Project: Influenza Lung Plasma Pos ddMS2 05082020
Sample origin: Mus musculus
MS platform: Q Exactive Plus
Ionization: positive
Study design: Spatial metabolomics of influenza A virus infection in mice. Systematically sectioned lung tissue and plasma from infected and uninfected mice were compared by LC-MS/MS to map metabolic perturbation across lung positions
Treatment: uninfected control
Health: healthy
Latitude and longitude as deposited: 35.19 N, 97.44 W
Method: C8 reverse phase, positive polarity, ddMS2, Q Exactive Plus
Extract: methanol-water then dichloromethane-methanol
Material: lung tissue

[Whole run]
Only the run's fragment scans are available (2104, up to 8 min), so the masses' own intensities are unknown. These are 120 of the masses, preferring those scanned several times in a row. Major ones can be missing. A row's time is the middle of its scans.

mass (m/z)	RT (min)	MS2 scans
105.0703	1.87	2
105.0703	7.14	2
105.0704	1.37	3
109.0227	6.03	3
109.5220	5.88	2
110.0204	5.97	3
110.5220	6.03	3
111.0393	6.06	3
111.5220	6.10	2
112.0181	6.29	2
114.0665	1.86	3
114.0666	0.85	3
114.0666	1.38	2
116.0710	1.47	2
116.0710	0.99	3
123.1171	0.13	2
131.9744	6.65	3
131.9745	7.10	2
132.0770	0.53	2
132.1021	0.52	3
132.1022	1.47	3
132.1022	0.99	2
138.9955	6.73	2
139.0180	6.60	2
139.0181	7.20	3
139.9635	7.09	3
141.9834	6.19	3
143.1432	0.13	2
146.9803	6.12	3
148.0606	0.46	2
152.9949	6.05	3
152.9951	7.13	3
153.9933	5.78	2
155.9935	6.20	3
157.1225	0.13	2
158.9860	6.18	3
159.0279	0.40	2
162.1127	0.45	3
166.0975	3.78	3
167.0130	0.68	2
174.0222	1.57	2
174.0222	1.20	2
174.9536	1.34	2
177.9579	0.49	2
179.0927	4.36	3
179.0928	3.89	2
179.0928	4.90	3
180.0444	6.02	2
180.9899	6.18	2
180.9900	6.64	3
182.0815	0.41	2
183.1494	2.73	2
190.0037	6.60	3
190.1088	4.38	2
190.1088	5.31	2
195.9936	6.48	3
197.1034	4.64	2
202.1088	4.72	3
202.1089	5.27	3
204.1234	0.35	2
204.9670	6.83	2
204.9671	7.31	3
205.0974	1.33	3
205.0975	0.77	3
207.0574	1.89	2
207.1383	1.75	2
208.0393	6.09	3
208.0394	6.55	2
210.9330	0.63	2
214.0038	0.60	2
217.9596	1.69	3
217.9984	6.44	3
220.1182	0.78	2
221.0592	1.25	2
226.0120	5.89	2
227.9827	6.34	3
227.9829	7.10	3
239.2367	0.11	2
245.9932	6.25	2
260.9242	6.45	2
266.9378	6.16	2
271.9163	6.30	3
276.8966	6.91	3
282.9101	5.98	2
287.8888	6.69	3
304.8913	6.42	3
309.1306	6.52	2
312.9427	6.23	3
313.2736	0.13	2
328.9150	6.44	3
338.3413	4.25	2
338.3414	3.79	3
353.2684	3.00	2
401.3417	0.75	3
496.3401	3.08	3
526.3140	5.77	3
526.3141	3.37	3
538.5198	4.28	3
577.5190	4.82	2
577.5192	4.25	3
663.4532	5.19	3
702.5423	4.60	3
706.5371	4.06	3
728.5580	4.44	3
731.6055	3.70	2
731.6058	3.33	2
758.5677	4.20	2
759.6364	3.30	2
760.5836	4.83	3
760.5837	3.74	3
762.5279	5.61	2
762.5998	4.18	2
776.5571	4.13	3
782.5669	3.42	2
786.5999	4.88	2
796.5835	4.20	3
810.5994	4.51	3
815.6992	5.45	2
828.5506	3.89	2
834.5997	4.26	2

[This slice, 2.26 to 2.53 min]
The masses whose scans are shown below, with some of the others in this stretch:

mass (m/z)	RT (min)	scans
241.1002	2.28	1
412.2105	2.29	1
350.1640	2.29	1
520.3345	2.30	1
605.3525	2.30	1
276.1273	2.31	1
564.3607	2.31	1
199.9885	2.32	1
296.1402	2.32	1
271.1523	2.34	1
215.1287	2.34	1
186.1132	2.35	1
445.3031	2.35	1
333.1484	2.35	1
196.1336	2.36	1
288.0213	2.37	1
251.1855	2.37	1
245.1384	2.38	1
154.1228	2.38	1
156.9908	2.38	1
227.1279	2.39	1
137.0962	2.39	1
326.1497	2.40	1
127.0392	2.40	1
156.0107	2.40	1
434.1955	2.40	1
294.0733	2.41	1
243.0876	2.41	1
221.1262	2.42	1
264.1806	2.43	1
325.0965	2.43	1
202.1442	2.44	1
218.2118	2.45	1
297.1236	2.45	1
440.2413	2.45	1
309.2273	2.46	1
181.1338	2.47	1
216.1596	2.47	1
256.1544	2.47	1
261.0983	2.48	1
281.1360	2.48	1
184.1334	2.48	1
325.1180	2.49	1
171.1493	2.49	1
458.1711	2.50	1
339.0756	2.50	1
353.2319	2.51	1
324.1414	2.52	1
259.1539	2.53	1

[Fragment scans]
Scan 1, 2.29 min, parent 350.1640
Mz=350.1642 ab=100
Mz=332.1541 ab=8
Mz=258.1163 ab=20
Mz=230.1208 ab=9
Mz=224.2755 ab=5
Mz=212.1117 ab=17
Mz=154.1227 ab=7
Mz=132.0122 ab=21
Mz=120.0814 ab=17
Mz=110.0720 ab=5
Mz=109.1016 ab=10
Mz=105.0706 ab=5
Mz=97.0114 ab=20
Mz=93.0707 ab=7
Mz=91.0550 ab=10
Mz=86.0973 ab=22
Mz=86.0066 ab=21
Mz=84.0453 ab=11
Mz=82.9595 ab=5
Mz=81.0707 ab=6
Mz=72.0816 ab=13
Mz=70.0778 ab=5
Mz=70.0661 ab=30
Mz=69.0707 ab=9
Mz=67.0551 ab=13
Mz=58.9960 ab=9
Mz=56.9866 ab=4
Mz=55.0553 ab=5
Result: Likely formula C15H27NO6S ([M+H]+, ion C15H28NO6S+). This scan alone may not settle the call. (p = 0.82).
Assigned peaks:
  55.0553 = C4H7+
  58.9960 = C2H3S+
  67.0551 = C5H7+
  69.0707 = C5H9+
  70.0661 = C4H8N+
  72.0816 = C4H10N+
  81.0707 = C6H9+
  84.0453 = C4H6NO+
  86.0066 = C3H4NS+
  86.0973 = C5H12N+
  91.0550 = C7H7+
  93.0707 = C7H9+
  97.0114 = C5H5S+
  105.0706 = C8H9+
  109.1016 = C8H13+
  120.0814 = C8H10N+
  132.0122 = C4H6NO2S+
  154.1227 = C9H16NO+
  212.1117 = C11H18NOS+
  332.1541 = C15H26NO5S+ (H2O lost)
  350.1642 = precursor
Chance of each structure for C15H27NO6S [M+H]+:
  O=C(CCCCCCCC1NC(C(=O)O)CS1)OCC(O)CO (in silico), p=0.17
  other, p=0.83

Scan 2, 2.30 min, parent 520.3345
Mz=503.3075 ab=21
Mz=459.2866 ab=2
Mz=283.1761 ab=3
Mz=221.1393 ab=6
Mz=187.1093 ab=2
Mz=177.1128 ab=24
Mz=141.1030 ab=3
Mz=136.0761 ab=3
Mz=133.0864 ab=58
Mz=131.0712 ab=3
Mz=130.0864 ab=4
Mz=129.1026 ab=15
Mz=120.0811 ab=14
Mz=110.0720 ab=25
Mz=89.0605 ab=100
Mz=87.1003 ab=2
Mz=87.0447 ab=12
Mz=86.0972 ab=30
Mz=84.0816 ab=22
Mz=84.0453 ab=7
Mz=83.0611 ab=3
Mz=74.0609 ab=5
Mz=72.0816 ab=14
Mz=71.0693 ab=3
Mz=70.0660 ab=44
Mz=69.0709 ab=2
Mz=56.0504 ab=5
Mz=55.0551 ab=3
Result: Best ion formula, uncertain: C22H50NO12+. (p = 0.81). Likely class: Organooxygen compounds.
Assigned peaks:
  87.0447 = C4H7O2+
  89.0605 = C4H9O2+
  133.0864 = C6H13O3+
  177.1128 = C8H17O4+
  221.1393 = C10H21O5+
  503.3075 = C22H47O12+ (NH3 lost)

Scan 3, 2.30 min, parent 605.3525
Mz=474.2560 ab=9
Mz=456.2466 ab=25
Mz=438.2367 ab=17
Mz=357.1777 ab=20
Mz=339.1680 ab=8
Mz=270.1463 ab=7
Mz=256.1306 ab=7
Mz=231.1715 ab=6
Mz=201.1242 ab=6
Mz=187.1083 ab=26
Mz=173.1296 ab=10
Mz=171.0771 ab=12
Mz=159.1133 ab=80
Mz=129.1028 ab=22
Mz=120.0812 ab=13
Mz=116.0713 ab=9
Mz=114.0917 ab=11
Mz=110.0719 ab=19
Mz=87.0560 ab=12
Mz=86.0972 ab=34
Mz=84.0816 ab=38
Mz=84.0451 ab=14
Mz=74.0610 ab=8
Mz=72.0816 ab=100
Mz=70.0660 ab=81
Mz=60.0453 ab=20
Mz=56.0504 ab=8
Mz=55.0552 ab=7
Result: Likely formula C26H48N6O10 ([M+H]+, ion C26H49N6O10+). (p = 0.85).
Assigned peaks:
  55.0552 = C4H7+
  56.0504 = C3H6N+
  60.0453 = C2H6NO+
  70.0660 = C4H8N+
  72.0816 = C4H10N+
  74.0610 = C3H8NO+
  84.0451 = C4H6NO+
  84.0816 = C5H10N+
  86.0972 = C5H12N+
  87.0560 = C3H7N2O+
  110.0719 = C5H8N3+
  114.0917 = C6H12NO+
  116.0713 = C5H10NO2+
  120.0812 = C8H10N+
  129.1028 = C6H13N2O+
  159.1133 = C7H15N2O2+
  171.0771 = C7H11N2O3+
  173.1296 = C8H17N2O2+
  187.1083 = C8H15N2O3+
  201.1242 = C9H17N2O3+
  231.1715 = C11H23N2O3+
  256.1306 = C11H18N3O4+
  270.1463 = C12H20N3O4+
  438.2367 = C19H36NO10+
  456.2466 = C20H34N5O7+

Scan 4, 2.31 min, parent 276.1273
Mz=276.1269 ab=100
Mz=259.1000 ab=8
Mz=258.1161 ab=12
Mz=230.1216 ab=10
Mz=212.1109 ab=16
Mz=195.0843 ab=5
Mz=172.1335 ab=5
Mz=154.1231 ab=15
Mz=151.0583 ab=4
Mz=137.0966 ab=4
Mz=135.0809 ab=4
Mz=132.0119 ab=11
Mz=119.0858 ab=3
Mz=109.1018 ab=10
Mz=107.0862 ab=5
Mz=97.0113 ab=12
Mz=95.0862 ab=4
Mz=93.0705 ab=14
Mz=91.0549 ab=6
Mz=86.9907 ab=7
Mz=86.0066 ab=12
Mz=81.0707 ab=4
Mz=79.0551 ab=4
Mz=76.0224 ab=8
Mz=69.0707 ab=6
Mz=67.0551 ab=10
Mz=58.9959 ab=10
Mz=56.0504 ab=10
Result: Tentatively 2-(7-carboxyheptyl)-1,3-thiazolidine-4-carboxylic acid, O=C(O)CCCCCCCC1NC(C(=O)O)CS1 (C12H21NO4S, [M+H]+). (p = 0.63). Likely class: Carboxylic acids and derivatives.
Assigned peaks:
  56.0504 = C3H6N+
  58.9959 = C2H3S+
  67.0551 = C5H7+
  69.0707 = C5H9+
  76.0224 = C2H6NS+
  79.0551 = C6H7+
  81.0707 = C6H9+
  86.0066 = C3H4NS+
  86.9907 = C3H3OS+
  91.0549 = C7H7+
  93.0705 = C7H9+
  95.0862 = C7H11+
  97.0113 = C5H5S+
  107.0862 = C8H11+
  109.1018 = C8H13+
  119.0858 = C9H11+
  132.0119 = C4H6NO2S+
  135.0809 = C9H11O+
  137.0966 = C9H13O+
  151.0583 = C9H11S+
  154.1231 = C9H16NO+
  172.1335 = C9H18NO2+
  195.0843 = C11H15OS+
  212.1109 = C11H18NOS+ (CH2O2 + H2O lost)
  230.1216 = C11H20NO2S+ (CH2O2 lost)
  276.1269 = precursor
Chance of each structure for C12H21NO4S [M+H]+:
  2-(7-carboxyheptyl)-1,3-thiazolidine-4-carboxylic acid, O=C(O)CCCCCCCC1NC(C(=O)O)CS1, p=0.63
  other, p=0.37

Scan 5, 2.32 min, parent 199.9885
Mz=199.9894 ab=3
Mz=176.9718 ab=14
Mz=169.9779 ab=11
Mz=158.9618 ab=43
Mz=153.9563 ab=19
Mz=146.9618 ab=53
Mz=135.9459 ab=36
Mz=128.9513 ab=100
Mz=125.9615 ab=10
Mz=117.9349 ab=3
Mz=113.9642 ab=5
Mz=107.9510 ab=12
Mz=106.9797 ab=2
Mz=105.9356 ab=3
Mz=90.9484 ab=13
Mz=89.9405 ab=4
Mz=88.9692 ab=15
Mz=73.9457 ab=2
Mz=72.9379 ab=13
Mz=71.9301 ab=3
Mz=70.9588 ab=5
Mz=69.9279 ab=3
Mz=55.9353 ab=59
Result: Likely inorganic or metal-containing ion. (p = 0.80)

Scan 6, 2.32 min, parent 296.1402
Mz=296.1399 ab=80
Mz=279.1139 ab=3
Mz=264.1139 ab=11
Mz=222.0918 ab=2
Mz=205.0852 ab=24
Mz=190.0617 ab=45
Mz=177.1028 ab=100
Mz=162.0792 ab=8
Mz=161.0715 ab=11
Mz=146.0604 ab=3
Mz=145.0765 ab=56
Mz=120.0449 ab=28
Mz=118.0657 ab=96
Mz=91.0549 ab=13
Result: Candidate ion formulas, none certain: C17H18N3O2+, score 0.78. If right, neutral C17H17N3O2, [M+H]+. If C17H18N3O2+: assigned ions: 264.1139 C16H14N3O+, 190.0617 C9H8N3O2+, 177.1028 C10H13N2O+, 161.0715 C9H9N2O+, 145.0765 C9H9N2+, 120.0449 C7H6NO+, 118.0657 C8H8N+, 91.0549 C7H7+. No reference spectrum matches.

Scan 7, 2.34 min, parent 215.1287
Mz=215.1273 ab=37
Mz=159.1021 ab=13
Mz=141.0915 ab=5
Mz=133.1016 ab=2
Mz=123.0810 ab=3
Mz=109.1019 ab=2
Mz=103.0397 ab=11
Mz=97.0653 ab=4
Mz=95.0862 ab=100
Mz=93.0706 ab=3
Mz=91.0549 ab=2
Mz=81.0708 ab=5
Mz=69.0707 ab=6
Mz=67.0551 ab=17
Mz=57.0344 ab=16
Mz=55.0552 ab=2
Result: Likely formula C11H18O4 ([M+H]+, ion C11H19O4+). (p = 0.80).
Assigned peaks:
  57.0344 = C3H5O+
  67.0551 = C5H7+
  69.0707 = C5H9+
  81.0708 = C6H9+
  95.0862 = C7H11+
  103.0397 = C4H7O3+
  141.0915 = C8H13O2+ (C3H6O2 lost)
  159.1021 = C8H15O3+ (C3H4O lost)
  215.1273 = precursor

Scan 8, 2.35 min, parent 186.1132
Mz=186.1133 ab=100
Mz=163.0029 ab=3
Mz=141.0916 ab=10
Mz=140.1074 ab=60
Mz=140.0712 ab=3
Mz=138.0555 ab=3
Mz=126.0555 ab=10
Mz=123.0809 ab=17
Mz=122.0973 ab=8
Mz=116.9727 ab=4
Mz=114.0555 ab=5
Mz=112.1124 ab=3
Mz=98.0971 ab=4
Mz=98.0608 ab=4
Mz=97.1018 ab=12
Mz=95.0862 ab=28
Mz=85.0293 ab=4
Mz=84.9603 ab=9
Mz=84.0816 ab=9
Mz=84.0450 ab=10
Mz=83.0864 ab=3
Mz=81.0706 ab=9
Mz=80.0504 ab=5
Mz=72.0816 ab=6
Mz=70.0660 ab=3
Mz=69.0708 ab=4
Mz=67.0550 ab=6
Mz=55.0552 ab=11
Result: Best ion formula, uncertain: C9H16NO3+. (p = 0.88).
Assigned peaks:
  55.0552 = C4H7+
  67.0550 = C5H7+
  69.0708 = C5H9+
  70.0660 = C4H8N+
  72.0816 = C4H10N+
  80.0504 = C5H6N+
  81.0706 = C6H9+
  83.0864 = C6H11+
  84.0450 = C4H6NO+
  84.0816 = C5H10N+
  85.0293 = C4H5O2+
  95.0862 = C7H11+ (C2H5NO3 lost)
  97.1018 = C7H13+ (C2H3NO3 lost)
  98.0608 = C5H8NO+ (C4H8O2 lost)
  98.0971 = C6H12N+ (C3H4O3 lost)
  112.1124 = C7H14N+ (C2H2O3 lost)
  114.0555 = C5H8NO2+ (C4H8O lost)
  122.0973 = C8H12N+ (CH2O2 + H2O lost)
  123.0809 = C8H11O+ (CH5NO2 lost)
  126.0555 = C6H8NO2+ (C3H8O lost)
  138.0555 = C7H8NO2+
  140.0712 = C7H10NO2+ (C2H6O lost)
  140.1074 = C8H14NO+ (CH2O2 lost)
  141.0916 = C8H13O2+ (CH3NO lost)
  186.1133 = precursor

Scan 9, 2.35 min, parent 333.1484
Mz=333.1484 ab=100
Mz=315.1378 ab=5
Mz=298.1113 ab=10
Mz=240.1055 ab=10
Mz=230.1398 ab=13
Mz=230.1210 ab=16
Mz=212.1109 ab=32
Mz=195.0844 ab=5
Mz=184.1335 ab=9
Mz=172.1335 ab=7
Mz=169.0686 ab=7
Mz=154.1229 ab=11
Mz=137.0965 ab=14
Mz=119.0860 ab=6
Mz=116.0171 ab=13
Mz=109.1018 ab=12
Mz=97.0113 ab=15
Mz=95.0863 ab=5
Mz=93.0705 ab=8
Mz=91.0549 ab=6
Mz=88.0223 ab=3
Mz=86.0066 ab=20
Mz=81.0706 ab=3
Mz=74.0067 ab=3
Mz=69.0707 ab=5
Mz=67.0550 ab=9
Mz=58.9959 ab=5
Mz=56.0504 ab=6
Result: Likely formula C14H24N2O5S ([M+H]+, ion C14H25N2O5S+). (p = 0.89). Likely class: Carboxylic acids and derivatives.
Assigned peaks:
  56.0504 = C3H6N+
  58.9959 = C2H3S+
  67.0550 = C5H7+
  69.0707 = C5H9+
  74.0067 = C2H4NS+
  81.0706 = C6H9+
  86.0066 = C3H4NS+
  88.0223 = C3H6NS+
  91.0549 = C7H7+
  93.0705 = C7H9+
  95.0863 = C7H11+
  97.0113 = C5H5S+
  109.1018 = C8H13+
  116.0171 = C4H6NOS+
  119.0860 = C9H11+
  137.0965 = C9H13O+
  154.1229 = C9H16NO+
  169.0686 = C9H13OS+
  172.1335 = C9H18NO2+
  184.1335 = C10H18NO2+
  195.0844 = C11H15OS+
  212.1109 = C11H18NOS+
  230.1398 = C11H20NO4+
  333.1484 = precursor
Chance of each structure for C14H24N2O5S [M+H]+:
  O=C(O)CCCCCCCC1NC(C(=O)NCC(=O)O)CS1 (in silico), p=0.17
  other, p=0.83

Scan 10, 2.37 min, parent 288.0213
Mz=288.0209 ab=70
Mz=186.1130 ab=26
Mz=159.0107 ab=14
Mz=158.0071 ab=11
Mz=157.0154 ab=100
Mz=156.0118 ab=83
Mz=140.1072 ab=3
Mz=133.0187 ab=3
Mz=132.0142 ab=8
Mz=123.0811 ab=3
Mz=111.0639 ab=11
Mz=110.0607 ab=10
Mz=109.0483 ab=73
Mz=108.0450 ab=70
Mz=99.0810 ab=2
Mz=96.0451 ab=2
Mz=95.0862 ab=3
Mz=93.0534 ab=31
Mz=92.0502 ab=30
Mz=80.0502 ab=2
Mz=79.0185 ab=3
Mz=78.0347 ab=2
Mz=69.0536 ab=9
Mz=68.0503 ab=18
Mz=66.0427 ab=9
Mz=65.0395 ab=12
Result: The ion is C10H11ClN3O3S+. (p = 0.92).
Assigned peaks:
  65.0395 = C5H5+
  68.0503 = C4H6N+
  92.0502 = C6H6N+
  108.0450 = C6H6NO+
  110.0607 = C6H8NO+
  156.0118 = C6H6NO2S+
  159.0107 = C4H5N3O2S+•
  288.0209 = precursor

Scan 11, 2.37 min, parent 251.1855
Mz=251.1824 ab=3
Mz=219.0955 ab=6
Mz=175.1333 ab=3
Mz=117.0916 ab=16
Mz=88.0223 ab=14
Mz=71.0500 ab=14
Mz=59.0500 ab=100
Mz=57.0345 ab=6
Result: Likely formula C12H26O5 ([M+H]+, ion C12H27O5+). (p = 0.84). Likely class: Organooxygen compounds.
Assigned peaks:
  57.0345 = C3H5O+
  59.0500 = C3H7O+
  71.0500 = C4H7O+
  117.0916 = C6H13O2+
Chance of each structure for C12H26O5 [M+H]+:
  Tetrapropylene glycol, CC(O)COC(C)COC(C)COC(C)CO, p=0.32
  CC(O)COC(C)COCC(C)OCC(C)O, p=0.06
  CC(O)COCC(C)OC(C)COCC(C)O, p=0.05
  3-[3-[3-(3-hydroxypropoxy)propoxy]propoxy]propan-1-ol, OCCCOCCCOCCCOCCCO, p=0.04
  1-[2-[2-(2-hydroxypropoxy)propoxy]propoxy]propan-2-ol, CC(O)COCC(C)OCC(C)OCC(C)O, p=0.03
  other, p=0.50

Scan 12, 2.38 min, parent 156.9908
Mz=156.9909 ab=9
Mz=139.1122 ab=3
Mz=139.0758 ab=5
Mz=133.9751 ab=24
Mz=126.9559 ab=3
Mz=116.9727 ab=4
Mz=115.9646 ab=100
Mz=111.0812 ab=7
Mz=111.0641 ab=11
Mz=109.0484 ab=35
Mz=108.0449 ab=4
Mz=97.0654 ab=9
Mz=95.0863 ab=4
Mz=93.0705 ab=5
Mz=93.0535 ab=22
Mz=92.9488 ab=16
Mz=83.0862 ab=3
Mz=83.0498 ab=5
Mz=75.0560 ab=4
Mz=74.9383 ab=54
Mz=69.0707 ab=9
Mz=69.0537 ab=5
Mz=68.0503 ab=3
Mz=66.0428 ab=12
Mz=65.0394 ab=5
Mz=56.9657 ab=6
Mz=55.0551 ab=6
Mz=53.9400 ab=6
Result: Likely inorganic or metal-containing ion. (p = 0.80)

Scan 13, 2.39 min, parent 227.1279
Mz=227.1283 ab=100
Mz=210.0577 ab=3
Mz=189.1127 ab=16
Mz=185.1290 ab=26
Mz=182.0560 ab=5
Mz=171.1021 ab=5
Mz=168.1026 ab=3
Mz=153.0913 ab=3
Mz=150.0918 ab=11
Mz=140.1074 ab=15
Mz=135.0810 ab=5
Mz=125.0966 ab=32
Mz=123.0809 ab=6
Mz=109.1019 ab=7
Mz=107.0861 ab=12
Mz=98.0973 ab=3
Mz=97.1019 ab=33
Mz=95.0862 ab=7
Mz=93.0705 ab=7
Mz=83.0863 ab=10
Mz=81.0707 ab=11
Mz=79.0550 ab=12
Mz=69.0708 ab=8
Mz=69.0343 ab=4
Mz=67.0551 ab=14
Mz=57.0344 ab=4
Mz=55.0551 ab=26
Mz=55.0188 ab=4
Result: Likely formula C12H18O4 ([M+H]+, ion C12H19O4+). (p = 0.86).
Assigned peaks:
  55.0188 = C3H3O+
  55.0551 = C4H7+
  57.0344 = C3H5O+
  67.0551 = C5H7+
  69.0343 = C4H5O+
  69.0708 = C5H9+
  79.0550 = C6H7+
  81.0707 = C6H9+
  83.0863 = C6H11+
  93.0705 = C7H9+
  95.0862 = C7H11+
  97.1019 = C7H13+
  107.0861 = C8H11+
  109.1019 = C8H13+
  123.0809 = C8H11O+
  125.0966 = C8H13O+
  135.0810 = C9H11O+ (C3H8O3 lost)
  153.0913 = C9H13O2+ (C3H6O2 lost)
  171.1021 = C9H15O3+ (C3H4O lost)
  189.1127 = C9H17O4+ (C3H2 lost)
  227.1283 = precursor
Chance of each structure for C12H18O4 [M+H]+:
  C#CCOC(=O)CCCCCCCC(=O)O (in silico), p=0.15
  other, p=0.85

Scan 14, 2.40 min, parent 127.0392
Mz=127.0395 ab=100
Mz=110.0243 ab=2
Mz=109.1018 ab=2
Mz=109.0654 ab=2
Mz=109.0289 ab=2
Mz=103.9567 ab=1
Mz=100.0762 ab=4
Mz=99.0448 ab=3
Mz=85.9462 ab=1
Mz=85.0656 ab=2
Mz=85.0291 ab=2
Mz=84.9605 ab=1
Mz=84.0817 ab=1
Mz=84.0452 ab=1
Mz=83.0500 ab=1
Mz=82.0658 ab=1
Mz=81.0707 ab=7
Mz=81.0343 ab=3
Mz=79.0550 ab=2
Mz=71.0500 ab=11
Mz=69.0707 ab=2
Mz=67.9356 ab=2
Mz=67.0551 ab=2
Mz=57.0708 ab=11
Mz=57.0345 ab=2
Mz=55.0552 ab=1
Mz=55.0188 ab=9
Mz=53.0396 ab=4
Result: The ion is C6H7O3+.

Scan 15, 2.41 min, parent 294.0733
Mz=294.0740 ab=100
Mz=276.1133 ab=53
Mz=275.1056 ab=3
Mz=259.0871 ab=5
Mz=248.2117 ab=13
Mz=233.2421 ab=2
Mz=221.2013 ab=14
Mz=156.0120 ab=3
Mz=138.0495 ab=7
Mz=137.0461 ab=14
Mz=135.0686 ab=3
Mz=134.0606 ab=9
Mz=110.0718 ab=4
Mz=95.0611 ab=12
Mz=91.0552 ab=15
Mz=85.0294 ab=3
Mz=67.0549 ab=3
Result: By mass alone: 110.0718 C5H8N3+, 95.0611 C5H7N2+, 91.0552 C7H7+, 67.0549 C5H7+. Often a marker: 91.0552 (benzyl or tropylium); isomers are possible. No confident formula. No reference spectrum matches.

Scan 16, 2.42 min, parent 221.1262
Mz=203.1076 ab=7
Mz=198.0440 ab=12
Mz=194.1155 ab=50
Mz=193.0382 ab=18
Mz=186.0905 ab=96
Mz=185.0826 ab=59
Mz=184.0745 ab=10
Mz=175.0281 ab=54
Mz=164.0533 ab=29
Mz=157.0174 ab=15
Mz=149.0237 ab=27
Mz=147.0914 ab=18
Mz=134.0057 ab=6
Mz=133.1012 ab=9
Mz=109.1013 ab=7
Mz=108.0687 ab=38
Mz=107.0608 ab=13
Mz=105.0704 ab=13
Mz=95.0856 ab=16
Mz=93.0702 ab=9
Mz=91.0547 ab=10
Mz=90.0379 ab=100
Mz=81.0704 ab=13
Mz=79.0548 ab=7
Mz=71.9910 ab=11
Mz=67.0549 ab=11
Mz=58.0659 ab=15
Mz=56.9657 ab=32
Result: Neutral losses: HCN to 194.1155, H2O + NH3 to 186.0905. By mass alone: 109.1013 C8H13+, 95.0856 C7H11+, 93.0702 C7H9+, 81.0704 C6H9+, 79.0548 C6H7+, 67.0549 C5H7+, 58.0659 C3H8N+. No confident formula. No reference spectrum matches.

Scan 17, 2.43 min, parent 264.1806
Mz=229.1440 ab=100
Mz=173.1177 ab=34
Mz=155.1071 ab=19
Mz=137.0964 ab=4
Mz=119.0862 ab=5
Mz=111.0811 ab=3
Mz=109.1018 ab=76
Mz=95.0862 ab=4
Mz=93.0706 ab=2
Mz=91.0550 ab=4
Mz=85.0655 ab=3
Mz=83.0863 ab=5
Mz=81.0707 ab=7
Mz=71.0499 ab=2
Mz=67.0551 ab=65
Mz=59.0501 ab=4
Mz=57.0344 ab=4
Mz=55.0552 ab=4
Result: Tentatively the lipid MG 9:1;O (C12H22O5, [M+NH4]+). (p = 0.56).
Assigned peaks:
  55.0552 = C4H7+
  67.0551 = C5H7+
  81.0707 = C6H9+
  83.0863 = C6H11+
  109.1018 = C8H13+
  119.0862 = C9H11+
  155.1071 = C9H15O2+
  173.1177 = C9H17O3+ (C3H9NO2 lost)
  229.1440 = C12H21O4+ (H2O + NH3 lost)

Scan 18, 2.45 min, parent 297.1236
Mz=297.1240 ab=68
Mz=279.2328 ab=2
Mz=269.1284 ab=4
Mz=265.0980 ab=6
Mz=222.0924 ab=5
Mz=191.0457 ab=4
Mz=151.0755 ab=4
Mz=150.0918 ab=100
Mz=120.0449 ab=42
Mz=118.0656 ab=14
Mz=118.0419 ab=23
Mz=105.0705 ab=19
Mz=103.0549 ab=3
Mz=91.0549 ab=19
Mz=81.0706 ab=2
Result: Likely formula C17H16N2O3 ([M+H]+, ion C17H17N2O3+). (p = 0.85).
Assigned peaks:
  91.0549 = C7H7+
  105.0705 = C8H9+
  118.0419 = C8H6O+•
  118.0656 = C8H8N+
  120.0449 = C7H6NO+
  150.0918 = C9H12NO+
  191.0457 = C9H7N2O3+
  222.0924 = C15H12NO+ (C2H5NO2 lost)
  265.0980 = C16H13N2O2+ (CH4O lost)
  297.1240 = precursor

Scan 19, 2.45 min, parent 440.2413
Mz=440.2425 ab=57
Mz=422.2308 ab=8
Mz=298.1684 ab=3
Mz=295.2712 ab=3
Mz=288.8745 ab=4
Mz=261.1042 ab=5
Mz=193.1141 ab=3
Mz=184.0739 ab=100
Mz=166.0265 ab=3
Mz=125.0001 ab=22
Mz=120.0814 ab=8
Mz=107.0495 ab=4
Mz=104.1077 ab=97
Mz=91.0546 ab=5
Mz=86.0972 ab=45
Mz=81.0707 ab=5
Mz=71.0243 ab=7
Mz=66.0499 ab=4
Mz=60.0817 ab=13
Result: Tentatively the lipid PC 11:0 (C19H38NO8P, [M+H]+). (p = 0.94).
Assigned peaks:
  60.0817 = C3H10N+
  81.0707 = C6H9+
  86.0972 = C5H12N+
  91.0546 = C7H7+
  104.1077 = C5H14NO+
  120.0814 = C8H10N+
  125.0001 = C2H6O4P+
  184.0739 = C5H15NO4P+
  440.2425 = precursor

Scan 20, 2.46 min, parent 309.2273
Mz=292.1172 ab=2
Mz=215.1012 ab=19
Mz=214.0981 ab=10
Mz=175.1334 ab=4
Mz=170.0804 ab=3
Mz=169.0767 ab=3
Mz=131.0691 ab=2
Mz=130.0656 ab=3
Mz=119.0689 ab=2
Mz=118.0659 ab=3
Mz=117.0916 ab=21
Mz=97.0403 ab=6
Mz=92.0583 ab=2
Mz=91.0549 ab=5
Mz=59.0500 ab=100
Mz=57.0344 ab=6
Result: Likely formula C15H32O6 ([M+H]+, ion C15H33O6+). This scan alone may not settle the call. (p = 0.84).
Assigned peaks:
  57.0344 = C3H5O+
  59.0500 = C3H7O+
  91.0549 = C7H7+
  117.0916 = C6H13O2+
  175.1334 = C9H19O3+

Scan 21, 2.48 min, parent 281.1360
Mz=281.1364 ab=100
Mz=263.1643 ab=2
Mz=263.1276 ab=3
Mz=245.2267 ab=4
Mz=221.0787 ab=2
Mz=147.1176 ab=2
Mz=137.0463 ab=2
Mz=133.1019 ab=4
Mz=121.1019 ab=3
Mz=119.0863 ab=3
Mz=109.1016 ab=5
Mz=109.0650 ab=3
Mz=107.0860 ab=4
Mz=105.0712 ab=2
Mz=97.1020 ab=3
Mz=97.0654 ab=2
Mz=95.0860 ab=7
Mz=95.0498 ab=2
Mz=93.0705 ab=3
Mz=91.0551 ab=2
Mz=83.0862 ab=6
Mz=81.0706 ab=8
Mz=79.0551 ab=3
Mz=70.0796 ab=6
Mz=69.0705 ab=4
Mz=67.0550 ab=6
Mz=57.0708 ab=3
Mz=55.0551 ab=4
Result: Best ion formula, uncertain: C13H22NaO5+. (p = 0.54).
Assigned peaks:
  55.0551 = C4H7+
  57.0708 = C4H9+
  67.0550 = C5H7+
  69.0705 = C5H9+
  79.0551 = C6H7+
  81.0706 = C6H9+
  83.0862 = C6H11+
  91.0551 = C7H7+
  93.0705 = C7H9+
  95.0498 = C6H7O+
  95.0860 = C7H11+
  97.0654 = C6H9O+
  97.1020 = C7H13+
  105.0712 = C8H9+
  107.0860 = C8H11+
  109.0650 = C7H9O+
  109.1016 = C8H13+
  119.0863 = C9H11+
  121.1019 = C9H13+
  133.1019 = C10H13+
  147.1176 = C11H15+
  263.1276 = C13H20NaO4+ (H2O lost)
  281.1364 = precursor

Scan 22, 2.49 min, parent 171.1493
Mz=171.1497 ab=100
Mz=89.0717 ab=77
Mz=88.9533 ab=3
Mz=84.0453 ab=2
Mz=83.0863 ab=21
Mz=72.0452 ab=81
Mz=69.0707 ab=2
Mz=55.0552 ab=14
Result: Tentatively 3-Cyclohexyl-1,1-dimethylurea, CN(C)C(=O)NC1CCCCC1 (C9H18N2O, [M+H]+). (p = 0.55).
Assigned peaks:
  55.0552 = C4H7+
  72.0452 = C3H6NO+ (C6H13N lost)
  83.0863 = C6H11+ (C3H8N2O lost)
  89.0717 = C3H9N2O+ (C6H10 lost)
  171.1497 = precursor
Chance of each structure for C9H18N2O [M+H]+:
  3-Cyclohexyl-1,1-dimethylurea, CN(C)C(=O)NC1CCCCC1, p=0.55
  other, p=0.45

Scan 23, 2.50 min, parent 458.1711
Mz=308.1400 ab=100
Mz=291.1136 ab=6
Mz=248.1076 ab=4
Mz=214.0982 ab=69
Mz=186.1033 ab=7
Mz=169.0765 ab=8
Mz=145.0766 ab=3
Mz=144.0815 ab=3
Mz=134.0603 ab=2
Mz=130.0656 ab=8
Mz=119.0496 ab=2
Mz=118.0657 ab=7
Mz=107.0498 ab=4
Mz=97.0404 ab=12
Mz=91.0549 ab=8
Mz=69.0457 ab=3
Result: Best ion formula, uncertain: C26H24N3O5+. (p = 0.64).
Assigned peaks:
  91.0549 = C7H7+
  97.0404 = C4H5N2O+
  107.0498 = C7H7O+
  118.0657 = C8H8N+
  130.0656 = C9H8N+
  169.0765 = C11H9N2+
  186.1033 = C11H12N3+
  214.0982 = C12H12N3O+
  248.1076 = C17H14NO+
  291.1136 = C18H15N2O2+
  308.1400 = C18H18N3O2+

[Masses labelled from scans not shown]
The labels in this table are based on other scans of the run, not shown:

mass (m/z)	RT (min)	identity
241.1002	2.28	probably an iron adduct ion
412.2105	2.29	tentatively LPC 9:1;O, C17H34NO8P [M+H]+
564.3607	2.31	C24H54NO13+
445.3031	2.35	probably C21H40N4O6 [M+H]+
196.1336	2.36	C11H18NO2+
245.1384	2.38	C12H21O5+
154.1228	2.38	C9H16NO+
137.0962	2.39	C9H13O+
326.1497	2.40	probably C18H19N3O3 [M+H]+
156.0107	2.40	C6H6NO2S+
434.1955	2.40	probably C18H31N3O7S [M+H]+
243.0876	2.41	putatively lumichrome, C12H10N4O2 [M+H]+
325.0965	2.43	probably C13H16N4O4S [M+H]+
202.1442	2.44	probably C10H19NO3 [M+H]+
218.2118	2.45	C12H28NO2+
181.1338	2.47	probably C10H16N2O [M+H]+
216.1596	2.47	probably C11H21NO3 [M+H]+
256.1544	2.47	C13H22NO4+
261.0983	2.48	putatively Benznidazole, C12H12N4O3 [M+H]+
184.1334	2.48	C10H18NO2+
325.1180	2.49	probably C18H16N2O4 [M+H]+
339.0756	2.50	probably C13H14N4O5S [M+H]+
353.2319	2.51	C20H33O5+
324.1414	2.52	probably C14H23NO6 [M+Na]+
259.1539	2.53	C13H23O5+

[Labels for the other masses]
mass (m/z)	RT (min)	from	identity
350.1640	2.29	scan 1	probably C15H27NO6S [M+H]+
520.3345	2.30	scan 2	tentatively C22H50NO12+
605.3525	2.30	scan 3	probably C26H48N6O10 [M+H]+
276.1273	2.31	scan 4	tentatively 2-(7-carboxyheptyl)-1,3-thiazolidine-4-carboxylic acid, C12H21NO4S [M+H]+
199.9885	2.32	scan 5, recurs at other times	probably an inorganic or metal-containing ion (perhaps background, or a peak's tail)
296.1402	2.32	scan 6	unknown
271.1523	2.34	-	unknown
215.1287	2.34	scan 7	probably C11H18O4 [M+H]+
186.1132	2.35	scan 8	tentatively C9H16NO3+
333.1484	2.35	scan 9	probably C14H24N2O5S [M+H]+
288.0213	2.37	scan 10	C10H11ClN3O3S+
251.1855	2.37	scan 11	probably C12H26O5 [M+H]+
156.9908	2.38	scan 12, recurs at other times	probably an inorganic or metal-containing ion (perhaps background, or a peak's tail)
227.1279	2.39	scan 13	probably C12H18O4 [M+H]+
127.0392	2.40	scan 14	probably C6H7O3+
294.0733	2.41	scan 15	unknown
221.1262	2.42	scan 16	unknown
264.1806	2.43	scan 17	tentatively MG 9:1;O, C12H22O5 [M+NH4]+
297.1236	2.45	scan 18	probably C17H16N2O3 [M+H]+
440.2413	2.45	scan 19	tentatively PC 11:0, C19H38NO8P [M+H]+
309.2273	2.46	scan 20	probably C15H32O6 [M+H]+
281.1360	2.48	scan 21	tentatively C13H22NaO5+
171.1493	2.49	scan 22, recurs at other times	tentatively 3-Cyclohexyl-1,1-dimethylurea, C9H18N2O [M+H]+ (perhaps background, or a peak's tail)
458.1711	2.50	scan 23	tentatively C26H24N3O5+